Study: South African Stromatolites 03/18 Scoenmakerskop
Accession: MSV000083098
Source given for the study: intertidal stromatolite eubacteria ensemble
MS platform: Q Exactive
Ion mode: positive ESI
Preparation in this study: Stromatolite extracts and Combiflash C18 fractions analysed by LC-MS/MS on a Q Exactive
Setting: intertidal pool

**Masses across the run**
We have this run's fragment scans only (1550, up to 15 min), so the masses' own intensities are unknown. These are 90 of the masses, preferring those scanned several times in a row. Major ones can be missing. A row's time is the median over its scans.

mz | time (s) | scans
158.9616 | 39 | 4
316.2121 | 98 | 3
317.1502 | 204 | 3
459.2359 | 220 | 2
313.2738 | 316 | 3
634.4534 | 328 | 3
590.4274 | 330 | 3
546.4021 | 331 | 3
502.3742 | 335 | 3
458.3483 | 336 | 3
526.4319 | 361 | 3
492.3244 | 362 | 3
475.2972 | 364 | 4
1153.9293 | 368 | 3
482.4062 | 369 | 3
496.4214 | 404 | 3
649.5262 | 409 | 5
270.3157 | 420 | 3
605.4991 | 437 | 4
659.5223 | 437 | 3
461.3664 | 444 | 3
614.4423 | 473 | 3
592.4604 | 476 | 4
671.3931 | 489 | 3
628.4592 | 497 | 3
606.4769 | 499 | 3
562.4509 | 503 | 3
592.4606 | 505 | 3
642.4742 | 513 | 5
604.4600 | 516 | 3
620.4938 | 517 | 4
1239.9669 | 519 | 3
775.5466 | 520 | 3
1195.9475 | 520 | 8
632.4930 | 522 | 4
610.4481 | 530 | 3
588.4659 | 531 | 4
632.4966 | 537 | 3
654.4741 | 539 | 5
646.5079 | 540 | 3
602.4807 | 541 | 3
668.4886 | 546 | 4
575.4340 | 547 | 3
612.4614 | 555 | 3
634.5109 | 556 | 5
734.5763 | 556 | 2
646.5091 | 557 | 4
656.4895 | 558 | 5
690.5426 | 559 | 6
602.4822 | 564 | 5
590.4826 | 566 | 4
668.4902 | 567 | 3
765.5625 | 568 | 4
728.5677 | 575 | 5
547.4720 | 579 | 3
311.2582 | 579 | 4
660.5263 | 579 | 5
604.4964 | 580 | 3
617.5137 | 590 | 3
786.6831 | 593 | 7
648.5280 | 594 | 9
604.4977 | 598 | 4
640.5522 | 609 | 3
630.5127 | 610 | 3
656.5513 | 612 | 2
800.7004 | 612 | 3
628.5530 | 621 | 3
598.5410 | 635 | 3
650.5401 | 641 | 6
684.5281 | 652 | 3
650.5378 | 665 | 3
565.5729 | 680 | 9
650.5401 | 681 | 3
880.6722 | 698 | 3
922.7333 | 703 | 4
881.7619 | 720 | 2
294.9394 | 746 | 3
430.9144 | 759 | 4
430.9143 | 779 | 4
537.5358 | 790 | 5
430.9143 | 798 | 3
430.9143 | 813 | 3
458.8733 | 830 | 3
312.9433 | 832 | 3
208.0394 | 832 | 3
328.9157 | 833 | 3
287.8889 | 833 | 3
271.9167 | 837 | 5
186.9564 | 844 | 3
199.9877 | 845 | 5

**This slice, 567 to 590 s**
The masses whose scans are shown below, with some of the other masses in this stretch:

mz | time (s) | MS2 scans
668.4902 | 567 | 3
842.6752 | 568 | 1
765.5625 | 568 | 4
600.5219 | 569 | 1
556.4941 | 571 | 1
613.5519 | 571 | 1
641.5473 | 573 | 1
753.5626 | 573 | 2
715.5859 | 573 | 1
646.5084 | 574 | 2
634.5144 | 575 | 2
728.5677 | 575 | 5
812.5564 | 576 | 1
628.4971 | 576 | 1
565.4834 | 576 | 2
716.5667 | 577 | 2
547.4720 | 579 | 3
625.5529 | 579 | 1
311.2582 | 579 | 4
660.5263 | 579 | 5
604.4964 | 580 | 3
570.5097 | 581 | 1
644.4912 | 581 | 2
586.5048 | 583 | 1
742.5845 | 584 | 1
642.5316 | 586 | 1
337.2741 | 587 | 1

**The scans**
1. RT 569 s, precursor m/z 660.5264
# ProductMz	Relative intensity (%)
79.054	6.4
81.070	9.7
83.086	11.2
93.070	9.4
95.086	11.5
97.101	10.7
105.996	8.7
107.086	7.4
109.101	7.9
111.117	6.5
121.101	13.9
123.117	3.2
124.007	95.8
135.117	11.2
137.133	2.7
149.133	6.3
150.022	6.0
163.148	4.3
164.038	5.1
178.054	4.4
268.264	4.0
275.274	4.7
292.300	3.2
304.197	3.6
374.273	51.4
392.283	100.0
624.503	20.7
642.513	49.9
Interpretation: Ion formula probably C37H74NO6S+.
Assigned peaks:
79.054 C6H7+
81.070 C6H9+
83.086 C6H11+
93.070 C7H9+
95.086 C7H11+
97.101 C7H13+
105.996 C2H4NO2S+
107.086 C8H11+
109.101 C8H13+
111.117 C8H15+
124.007 C2H6NO3S+
135.117 C10H15+
149.133 C11H17+
150.022 C4H8NO3S+
163.148 C12H19+
164.038 C5H10NO3S+
178.054 C6H12NO3S+
275.274 C20H35+
374.273 C20H40NO3S+
392.283 C20H42NO4S+
624.503 C37H70NO4S+
642.513 C37H72NO5S+
Chance of each structure for C37H73NO6S [M+H]+:
CCCCCCCCCCCCCCCC=CC(O)C(CS(=O)(=O)O)NC(=O)C(O)CCCCCCCCCCCCCCC, p=9%
CC(C)CCCCCCCCCCCCC=CC(O)C(CS(=O)(=O)O)NC(=O)CC(O)CCCCCCCCCCCC(C)C (in silico), p=4%
not listed, p=87%

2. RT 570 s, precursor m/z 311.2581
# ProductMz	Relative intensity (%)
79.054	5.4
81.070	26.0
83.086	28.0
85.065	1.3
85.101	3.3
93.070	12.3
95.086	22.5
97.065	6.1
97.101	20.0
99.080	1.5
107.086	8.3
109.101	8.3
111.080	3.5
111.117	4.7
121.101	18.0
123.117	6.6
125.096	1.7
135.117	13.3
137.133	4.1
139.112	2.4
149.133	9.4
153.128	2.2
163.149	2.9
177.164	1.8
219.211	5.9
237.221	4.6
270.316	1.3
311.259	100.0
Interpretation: Composition C19H35O3+; not identified further. Class: Glycerolipids.
Assigned peaks:
79.054 C6H7+
81.070 C6H9+
83.086 C6H11+
85.065 C5H9O+
85.101 C6H13+
93.070 C7H9+
95.086 C7H11+
97.065 C6H9O+
97.101 C7H13+
99.080 C6H11O+
107.086 C8H11+
109.101 C8H13+
111.080 C7H11O+
111.117 C8H15+
125.096 C8H13O+
135.117 C10H15+
137.133 C10H17+
139.112 C9H15O+
149.133 C11H17+
153.128 C10H17O+
163.149 C12H19+
177.164 C13H21+
219.211 C16H27+
237.221 C16H29O+
311.259 precursor

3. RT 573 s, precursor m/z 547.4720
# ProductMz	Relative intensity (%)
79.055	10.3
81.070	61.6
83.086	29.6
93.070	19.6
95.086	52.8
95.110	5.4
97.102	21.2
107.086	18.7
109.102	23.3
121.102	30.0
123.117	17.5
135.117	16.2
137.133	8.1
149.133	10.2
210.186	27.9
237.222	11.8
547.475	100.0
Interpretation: Composition C35H63O4+; not identified further. Class: Glycerolipids.
Assigned peaks:
79.055 C6H7+
81.070 C6H9+
83.086 C6H11+
93.070 C7H9+
95.086 C7H11+
97.102 C7H13+
107.086 C8H11+
109.102 C8H13+
135.117 C10H15+
137.133 C10H17+
149.133 C11H17+
237.222 C16H29O+
547.475 precursor

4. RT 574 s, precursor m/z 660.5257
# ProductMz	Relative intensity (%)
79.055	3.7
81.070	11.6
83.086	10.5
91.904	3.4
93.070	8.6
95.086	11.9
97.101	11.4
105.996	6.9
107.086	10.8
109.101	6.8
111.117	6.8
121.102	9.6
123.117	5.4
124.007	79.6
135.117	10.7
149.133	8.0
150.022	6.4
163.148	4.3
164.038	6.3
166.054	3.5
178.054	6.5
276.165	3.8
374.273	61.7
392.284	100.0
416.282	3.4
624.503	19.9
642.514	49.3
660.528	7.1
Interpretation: Ion formula probably C37H74NO6S+.
Assigned peaks:
81.070 C6H9+
83.086 C6H11+
93.070 C7H9+
95.086 C7H11+
97.101 C7H13+
105.996 C2H4NO2S+
107.086 C8H11+
109.101 C8H13+
111.117 C8H15+
124.007 C2H6NO3S+
135.117 C10H15+
149.133 C11H17+
150.022 C4H8NO3S+
163.148 C12H19+
164.038 C5H10NO3S+
178.054 C6H12NO3S+
374.273 C20H40NO3S+
392.284 C20H42NO4S+
624.503 C37H70NO4S+
642.514 C37H72NO5S+
660.528 precursor
Chance of each structure for C37H73NO6S [M+H]+:
CCCCCCCCCCCCCCCC=CC(O)C(CS(=O)(=O)O)NC(=O)C(O)CCCCCCCCCCCCCCC, p=9%
CC(C)CCCCCCCCCCCCC=CC(O)C(CS(=O)(=O)O)NC(=O)CC(O)CCCCCCCCCCCC(C)C (in silico), p=4%
not listed, p=87%

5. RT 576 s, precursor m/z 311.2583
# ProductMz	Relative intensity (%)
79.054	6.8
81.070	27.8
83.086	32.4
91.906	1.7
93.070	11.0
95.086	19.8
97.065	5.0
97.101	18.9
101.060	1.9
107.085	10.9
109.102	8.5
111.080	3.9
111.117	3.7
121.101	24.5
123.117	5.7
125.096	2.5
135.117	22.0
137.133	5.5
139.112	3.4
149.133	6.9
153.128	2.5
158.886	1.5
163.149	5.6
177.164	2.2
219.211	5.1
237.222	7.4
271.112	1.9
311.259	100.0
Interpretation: Composition C19H35O3+; not identified further.
Assigned peaks:
79.054 C6H7+
81.070 C6H9+
83.086 C6H11+
93.070 C7H9+
95.086 C7H11+
97.065 C6H9O+
97.101 C7H13+
101.060 C5H9O2+
107.085 C8H11+
109.102 C8H13+
111.080 C7H11O+
111.117 C8H15+
125.096 C8H13O+
135.117 C10H15+
137.133 C10H17+
139.112 C9H15O+
149.133 C11H17+
153.128 C10H17O+
163.149 C12H19+
177.164 C13H21+
219.211 C16H27+
237.222 C16H29O+
311.259 precursor

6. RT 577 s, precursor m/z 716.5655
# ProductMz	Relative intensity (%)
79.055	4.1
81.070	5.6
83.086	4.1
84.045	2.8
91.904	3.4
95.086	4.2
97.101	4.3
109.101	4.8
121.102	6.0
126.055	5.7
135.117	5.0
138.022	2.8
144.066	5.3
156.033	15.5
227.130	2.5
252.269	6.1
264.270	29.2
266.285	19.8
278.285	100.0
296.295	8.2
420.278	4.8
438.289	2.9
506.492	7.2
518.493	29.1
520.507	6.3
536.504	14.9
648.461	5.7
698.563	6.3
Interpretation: Ion C40H78NO9+, likely [M+H]+ of C40H77NO9; structure open.
Assigned peaks:
79.055 C6H7+
81.070 C6H9+
83.086 C6H11+
95.086 C7H11+
97.101 C7H13+
109.101 C8H13+
126.055 C6H8NO2+
135.117 C10H15+
144.066 C6H10NO3+
252.269 C17H34N+
264.270 C18H34N+
266.285 C18H36N+
278.285 C19H36N+
296.295 C19H38NO+
518.493 C34H64NO2+
520.507 C34H66NO2+
536.504 C34H66NO3+

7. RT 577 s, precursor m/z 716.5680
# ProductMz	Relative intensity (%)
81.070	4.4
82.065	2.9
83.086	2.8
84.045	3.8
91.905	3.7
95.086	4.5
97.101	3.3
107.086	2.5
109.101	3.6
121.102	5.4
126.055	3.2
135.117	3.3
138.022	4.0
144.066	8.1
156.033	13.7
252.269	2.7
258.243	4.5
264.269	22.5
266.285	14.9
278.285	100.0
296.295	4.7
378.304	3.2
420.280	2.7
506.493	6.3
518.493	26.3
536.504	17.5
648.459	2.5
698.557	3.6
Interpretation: Ion C40H78NO9+, likely [M+H]+ of C40H77NO9; structure open. Class: Sphingolipids.
Assigned peaks:
81.070 C6H9+
95.086 C7H11+
144.066 C6H10NO3+
258.243 C15H32NO2+
264.269 C18H34N+
266.285 C18H36N+
278.285 C19H36N+
296.295 C19H38NO+
506.493 C33H64NO2+
518.493 C34H64NO2+
536.504 C34H66NO3+

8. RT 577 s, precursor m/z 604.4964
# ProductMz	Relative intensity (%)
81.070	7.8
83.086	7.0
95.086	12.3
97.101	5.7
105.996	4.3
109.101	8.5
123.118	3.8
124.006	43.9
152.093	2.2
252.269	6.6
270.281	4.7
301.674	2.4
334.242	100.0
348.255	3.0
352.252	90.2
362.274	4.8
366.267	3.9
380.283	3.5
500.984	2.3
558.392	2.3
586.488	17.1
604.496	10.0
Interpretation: Ion C34H70NO5S+, likely [M+H]+ of C34H69NO5S; structure open. Class: Fatty Acyls.
Assigned peaks:
81.070 C6H9+
83.086 C6H11+
95.086 C7H11+
97.101 C7H13+
105.996 C2H4NO2S+
109.101 C8H13+
124.006 C2H6NO3S+
252.269 C17H34N+
334.242 C17H36NO3S+
352.252 C17H38NO4S+
586.488 C34H68NO4S+
604.496 precursor
Chance of each structure for C34H69NO5S [M+H]+:
2-(heptadecanoylamino)-3-hydroxyheptadecane-1-sulfonic acid, CCCCCCCCCCCCCCCCC(=O)NC(CS(=O)(=O)O)C(O)CCCCCCCCCCCCCC, p=16%
not listed, p=84%

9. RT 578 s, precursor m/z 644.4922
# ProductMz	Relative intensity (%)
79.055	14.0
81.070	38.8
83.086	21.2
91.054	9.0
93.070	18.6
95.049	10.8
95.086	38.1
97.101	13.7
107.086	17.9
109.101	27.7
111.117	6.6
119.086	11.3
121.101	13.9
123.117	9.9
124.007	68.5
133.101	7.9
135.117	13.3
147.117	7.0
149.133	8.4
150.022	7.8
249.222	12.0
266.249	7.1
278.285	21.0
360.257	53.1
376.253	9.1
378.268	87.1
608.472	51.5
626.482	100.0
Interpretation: Ion C36H70NO6S+, likely [M+H]+ of C36H69NO6S; structure open.
Assigned peaks:
79.055 C6H7+
81.070 C6H9+
83.086 C6H11+
91.054 C7H7+
93.070 C7H9+
95.049 C6H7O+
95.086 C7H11+
97.101 C7H13+
107.086 C8H11+
109.101 C8H13+
111.117 C8H15+
119.086 C9H11+
124.007 C2H6NO3S+
133.101 C10H13+
135.117 C10H15+
147.117 C11H15+
149.133 C11H17+
150.022 C4H8NO3S+
249.222 C17H29O+
266.249 C17H32NO+
278.285 C19H36N+
360.257 C19H38NO3S+
376.253 C19H38NO4S+
378.268 C19H40NO4S+
608.472 C36H66NO4S+
626.482 C36H68NO5S+

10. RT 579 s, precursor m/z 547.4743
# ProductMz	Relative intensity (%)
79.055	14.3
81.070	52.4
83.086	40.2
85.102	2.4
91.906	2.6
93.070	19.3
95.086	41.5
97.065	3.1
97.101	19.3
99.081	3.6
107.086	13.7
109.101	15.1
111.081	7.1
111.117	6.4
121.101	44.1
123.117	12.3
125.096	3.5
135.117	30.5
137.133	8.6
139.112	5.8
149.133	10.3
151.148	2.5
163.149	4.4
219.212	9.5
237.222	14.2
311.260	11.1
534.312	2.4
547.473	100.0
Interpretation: Ion C35H63O4+, likely [M+H-H2O]+ of C35H64O5; structure open.
Assigned peaks:
79.055 C6H7+
81.070 C6H9+
83.086 C6H11+
85.102 C6H13+
93.070 C7H9+
95.086 C7H11+
97.065 C6H9O+
97.101 C7H13+
99.081 C6H11O+
107.086 C8H11+
109.101 C8H13+
111.081 C7H11O+
111.117 C8H15+
125.096 C8H13O+
135.117 C10H15+
137.133 C10H17+
139.112 C9H15O+
149.133 C11H17+
151.148 C11H19+
163.149 C12H19+
237.222 C16H29O+
311.260 C19H35O3+
547.473 precursor

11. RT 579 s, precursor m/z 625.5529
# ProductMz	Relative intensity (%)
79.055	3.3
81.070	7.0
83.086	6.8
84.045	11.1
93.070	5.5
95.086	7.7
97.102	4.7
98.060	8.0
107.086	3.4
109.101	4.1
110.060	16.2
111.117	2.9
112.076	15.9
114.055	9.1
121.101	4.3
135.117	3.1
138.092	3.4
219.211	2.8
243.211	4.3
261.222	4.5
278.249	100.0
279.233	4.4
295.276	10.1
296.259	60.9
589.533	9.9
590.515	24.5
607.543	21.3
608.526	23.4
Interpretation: Ion formula probably C37H73N2O5+.
Assigned peaks:
81.070 C6H9+
83.086 C6H11+
84.045 C4H6NO+
93.070 C7H9+
95.086 C7H11+
97.102 C7H13+
98.060 C5H8NO+
109.101 C8H13+
110.060 C6H8NO+
112.076 C6H10NO+
114.055 C5H8NO2+
243.211 C18H27+
261.222 C18H29O+
278.249 C18H32NO+
279.233 C18H31O2+
296.259 C18H34NO2+
589.533 C37H69N2O3+
590.515 C37H68NO4+
607.543 C37H71N2O4+
608.526 C37H70NO5+

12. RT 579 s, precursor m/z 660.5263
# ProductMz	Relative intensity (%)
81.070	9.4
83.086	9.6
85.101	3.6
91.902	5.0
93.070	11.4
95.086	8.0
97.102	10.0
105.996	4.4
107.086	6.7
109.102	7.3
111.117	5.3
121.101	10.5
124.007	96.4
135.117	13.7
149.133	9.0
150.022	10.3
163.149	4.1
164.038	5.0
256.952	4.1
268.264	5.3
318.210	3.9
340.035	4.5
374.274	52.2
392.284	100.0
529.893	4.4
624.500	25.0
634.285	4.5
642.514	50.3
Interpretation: Ion formula probably C37H74NO6S+.
Assigned peaks:
81.070 C6H9+
83.086 C6H11+
93.070 C7H9+
95.086 C7H11+
97.102 C7H13+
105.996 C2H4NO2S+
107.086 C8H11+
109.102 C8H13+
111.117 C8H15+
124.007 C2H6NO3S+
135.117 C10H15+
149.133 C11H17+
150.022 C4H8NO3S+
163.149 C12H19+
164.038 C5H10NO3S+
268.264 C17H34NO+
374.274 C20H40NO3S+
392.284 C20H42NO4S+
624.500 C37H70NO4S+
642.514 C37H72NO5S+
Chance of each structure for C37H73NO6S [M+H]+:
CCCCCCCCCCCCCCCC=CC(O)C(CS(=O)(=O)O)NC(=O)C(O)CCCCCCCCCCCCCCC, p=9%
CC(C)CCCCCCCCCCCCC=CC(O)C(CS(=O)(=O)O)NC(=O)CC(O)CCCCCCCCCCCC(C)C (in silico), p=4%
not listed, p=87%

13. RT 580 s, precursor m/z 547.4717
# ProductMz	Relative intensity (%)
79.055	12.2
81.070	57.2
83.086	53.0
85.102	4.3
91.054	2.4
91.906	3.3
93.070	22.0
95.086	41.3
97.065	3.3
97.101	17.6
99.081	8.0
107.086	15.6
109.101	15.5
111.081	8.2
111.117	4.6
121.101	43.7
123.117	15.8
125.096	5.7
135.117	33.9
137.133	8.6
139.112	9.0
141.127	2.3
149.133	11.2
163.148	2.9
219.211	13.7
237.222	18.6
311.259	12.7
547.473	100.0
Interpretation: Composition C35H63O4+; not identified further. Class: Glycerolipids.
Assigned peaks:
79.055 C6H7+
81.070 C6H9+
83.086 C6H11+
85.102 C6H13+
91.054 C7H7+
93.070 C7H9+
95.086 C7H11+
97.065 C6H9O+
97.101 C7H13+
99.081 C6H11O+
107.086 C8H11+
109.101 C8H13+
111.081 C7H11O+
111.117 C8H15+
125.096 C8H13O+
135.117 C10H15+
137.133 C10H17+
139.112 C9H15O+
141.127 C9H17O+
149.133 C11H17+
163.148 C12H19+
219.211 C16H27+
237.222 C16H29O+
311.259 C19H35O3+
547.473 precursor

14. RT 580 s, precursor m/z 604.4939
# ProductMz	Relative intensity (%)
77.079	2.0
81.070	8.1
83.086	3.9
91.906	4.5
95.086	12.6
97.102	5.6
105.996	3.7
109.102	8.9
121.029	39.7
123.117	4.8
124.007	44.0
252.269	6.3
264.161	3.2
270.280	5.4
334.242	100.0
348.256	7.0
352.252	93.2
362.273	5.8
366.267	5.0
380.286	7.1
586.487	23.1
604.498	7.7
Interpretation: Ion C34H70NO5S+, likely [M+H]+ of C34H69NO5S; structure open. Class: Fatty Acyls.
Assigned peaks:
81.070 C6H9+
95.086 C7H11+
97.102 C7H13+
109.102 C8H13+
121.029 C7H5O2+
124.007 C2H6NO3S+
252.269 C17H34N+
270.280 C17H36NO+
334.242 C17H36NO3S+
348.256 C18H38NO3S+
352.252 C17H38NO4S+
362.273 C19H40NO3S+
366.267 C18H40NO4S+
586.487 C34H68NO4S+
604.498 precursor
Chance of each structure for C34H69NO5S [M+H]+:
2-(heptadecanoylamino)-3-hydroxyheptadecane-1-sulfonic acid, CCCCCCCCCCCCCCCCC(=O)NC(CS(=O)(=O)O)C(O)CCCCCCCCCCCCCC, p=16%
not listed, p=84%

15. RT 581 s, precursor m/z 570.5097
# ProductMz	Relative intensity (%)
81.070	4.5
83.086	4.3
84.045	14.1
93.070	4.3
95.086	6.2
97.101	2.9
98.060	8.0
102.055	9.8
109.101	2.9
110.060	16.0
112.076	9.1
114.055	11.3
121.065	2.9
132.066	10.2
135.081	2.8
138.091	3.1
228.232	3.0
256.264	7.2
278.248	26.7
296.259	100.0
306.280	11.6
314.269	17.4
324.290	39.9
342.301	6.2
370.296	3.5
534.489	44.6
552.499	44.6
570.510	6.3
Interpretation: Tentatively the lipid Cer 34:1;O4 (C34H67NO5, [M+H]+).
Assigned peaks:
81.070 C6H9+
83.086 C6H11+
84.045 C4H6NO+
93.070 C7H9+
95.086 C7H11+
98.060 C5H8NO+
102.055 C4H8NO2+
110.060 C6H8NO+
112.076 C6H10NO+
114.055 C5H8NO2+
132.066 C5H10NO3+
256.264 C16H34NO+
278.248 C18H32NO+
296.259 C18H34NO2+
306.280 C20H36NO+
314.269 C18H36NO3+
324.290 C20H38NO2+
342.301 C20H40NO3+
534.489 C34H64NO3+
552.499 C34H66NO4+
570.510 precursor

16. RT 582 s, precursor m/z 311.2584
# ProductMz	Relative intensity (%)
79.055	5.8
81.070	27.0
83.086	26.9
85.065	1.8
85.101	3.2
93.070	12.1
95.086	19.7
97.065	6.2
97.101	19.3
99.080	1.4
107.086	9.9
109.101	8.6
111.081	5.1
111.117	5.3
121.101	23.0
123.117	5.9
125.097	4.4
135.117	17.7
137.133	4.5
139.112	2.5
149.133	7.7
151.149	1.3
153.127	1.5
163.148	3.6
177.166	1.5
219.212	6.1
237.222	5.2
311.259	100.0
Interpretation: Composition C19H35O3+; not identified further.
Assigned peaks:
79.055 C6H7+
81.070 C6H9+
83.086 C6H11+
85.065 C5H9O+
85.101 C6H13+
93.070 C7H9+
95.086 C7H11+
97.065 C6H9O+
97.101 C7H13+
99.080 C6H11O+
107.086 C8H11+
109.101 C8H13+
111.081 C7H11O+
111.117 C8H15+
125.097 C8H13O+
135.117 C10H15+
137.133 C10H17+
139.112 C9H15O+
149.133 C11H17+
151.149 C11H19+
153.127 C10H17O+
163.148 C12H19+
219.212 C16H27+
237.222 C16H29O+
311.259 precursor

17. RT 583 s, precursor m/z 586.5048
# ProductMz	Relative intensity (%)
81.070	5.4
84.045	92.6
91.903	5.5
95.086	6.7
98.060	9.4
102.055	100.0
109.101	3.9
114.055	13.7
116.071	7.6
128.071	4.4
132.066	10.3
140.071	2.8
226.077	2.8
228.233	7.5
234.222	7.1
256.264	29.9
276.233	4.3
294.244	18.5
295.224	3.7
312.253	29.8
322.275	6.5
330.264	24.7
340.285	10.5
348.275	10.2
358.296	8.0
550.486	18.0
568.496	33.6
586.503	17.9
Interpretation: Ion formula probably C34H68NO6+.
Assigned peaks:
81.070 C6H9+
84.045 C4H6NO+
95.086 C7H11+
98.060 C5H8NO+
102.055 C4H8NO2+
114.055 C5H8NO2+
116.071 C5H10NO2+
128.071 C6H10NO2+
132.066 C5H10NO3+
228.233 C14H30NO+
234.222 C16H28N+
256.264 C16H34NO+
276.233 C18H30NO+
294.244 C18H32NO2+
312.253 C18H34NO3+
322.275 C20H36NO2+
330.264 C18H36NO4+
340.285 C20H38NO3+
348.275 C18H38NO5+
358.296 C20H40NO4+
550.486 C34H64NO4+
568.496 C34H66NO5+
586.503 precursor

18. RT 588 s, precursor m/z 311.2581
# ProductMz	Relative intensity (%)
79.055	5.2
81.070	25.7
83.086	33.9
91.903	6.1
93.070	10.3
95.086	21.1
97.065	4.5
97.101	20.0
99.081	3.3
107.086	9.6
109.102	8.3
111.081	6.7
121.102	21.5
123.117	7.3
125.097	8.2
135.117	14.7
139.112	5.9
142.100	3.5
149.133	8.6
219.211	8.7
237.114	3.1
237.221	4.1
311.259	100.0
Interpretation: Composition C19H35O3+; not identified further. Class: Glycerolipids.
Assigned peaks:
79.055 C6H7+
81.070 C6H9+
83.086 C6H11+
93.070 C7H9+
95.086 C7H11+
97.065 C6H9O+
97.101 C7H13+
99.081 C6H11O+
107.086 C8H11+
109.102 C8H13+
111.081 C7H11O+
125.097 C8H13O+
135.117 C10H15+
139.112 C9H15O+
149.133 C11H17+
219.211 C16H27+
237.221 C16H29O+
311.259 precursor

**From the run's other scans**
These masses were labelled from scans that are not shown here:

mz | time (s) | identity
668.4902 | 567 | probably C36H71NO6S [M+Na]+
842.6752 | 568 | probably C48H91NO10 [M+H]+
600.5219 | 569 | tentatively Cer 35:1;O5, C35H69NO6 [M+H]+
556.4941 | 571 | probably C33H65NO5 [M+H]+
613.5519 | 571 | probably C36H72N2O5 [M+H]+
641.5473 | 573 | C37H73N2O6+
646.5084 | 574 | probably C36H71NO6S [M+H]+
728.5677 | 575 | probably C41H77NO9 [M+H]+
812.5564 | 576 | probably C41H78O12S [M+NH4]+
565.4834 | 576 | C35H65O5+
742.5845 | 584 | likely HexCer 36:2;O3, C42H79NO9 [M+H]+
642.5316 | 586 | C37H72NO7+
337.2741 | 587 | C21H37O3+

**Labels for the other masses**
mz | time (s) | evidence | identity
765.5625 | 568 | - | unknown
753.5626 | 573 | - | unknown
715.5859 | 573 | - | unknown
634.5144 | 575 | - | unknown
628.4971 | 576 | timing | probably [M+H-H2O]+ of the molecule that gives 646.5084 (C36H71NO6S)
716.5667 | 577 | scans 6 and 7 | probably C40H77NO9 [M+H]+
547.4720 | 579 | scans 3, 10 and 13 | probably C35H64O5 [M+H-H2O]+
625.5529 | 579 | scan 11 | tentatively C37H73N2O5+
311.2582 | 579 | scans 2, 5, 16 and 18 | C19H35O3+
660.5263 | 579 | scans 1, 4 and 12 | tentatively C37H74NO6S+
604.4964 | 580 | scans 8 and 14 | probably C34H69NO5S [M+H]+
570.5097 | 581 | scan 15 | tentatively Cer 34:1;O4, C34H67NO5 [M+H]+
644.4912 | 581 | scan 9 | probably C36H69NO6S [M+H]+
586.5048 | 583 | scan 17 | tentatively C34H68NO6+

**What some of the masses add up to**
- At 574 s, 2 masses probably come from one molecule, C36H71NO6S: 646.5084 [M+H]+ and 628.4971 [M+H-H2O]+.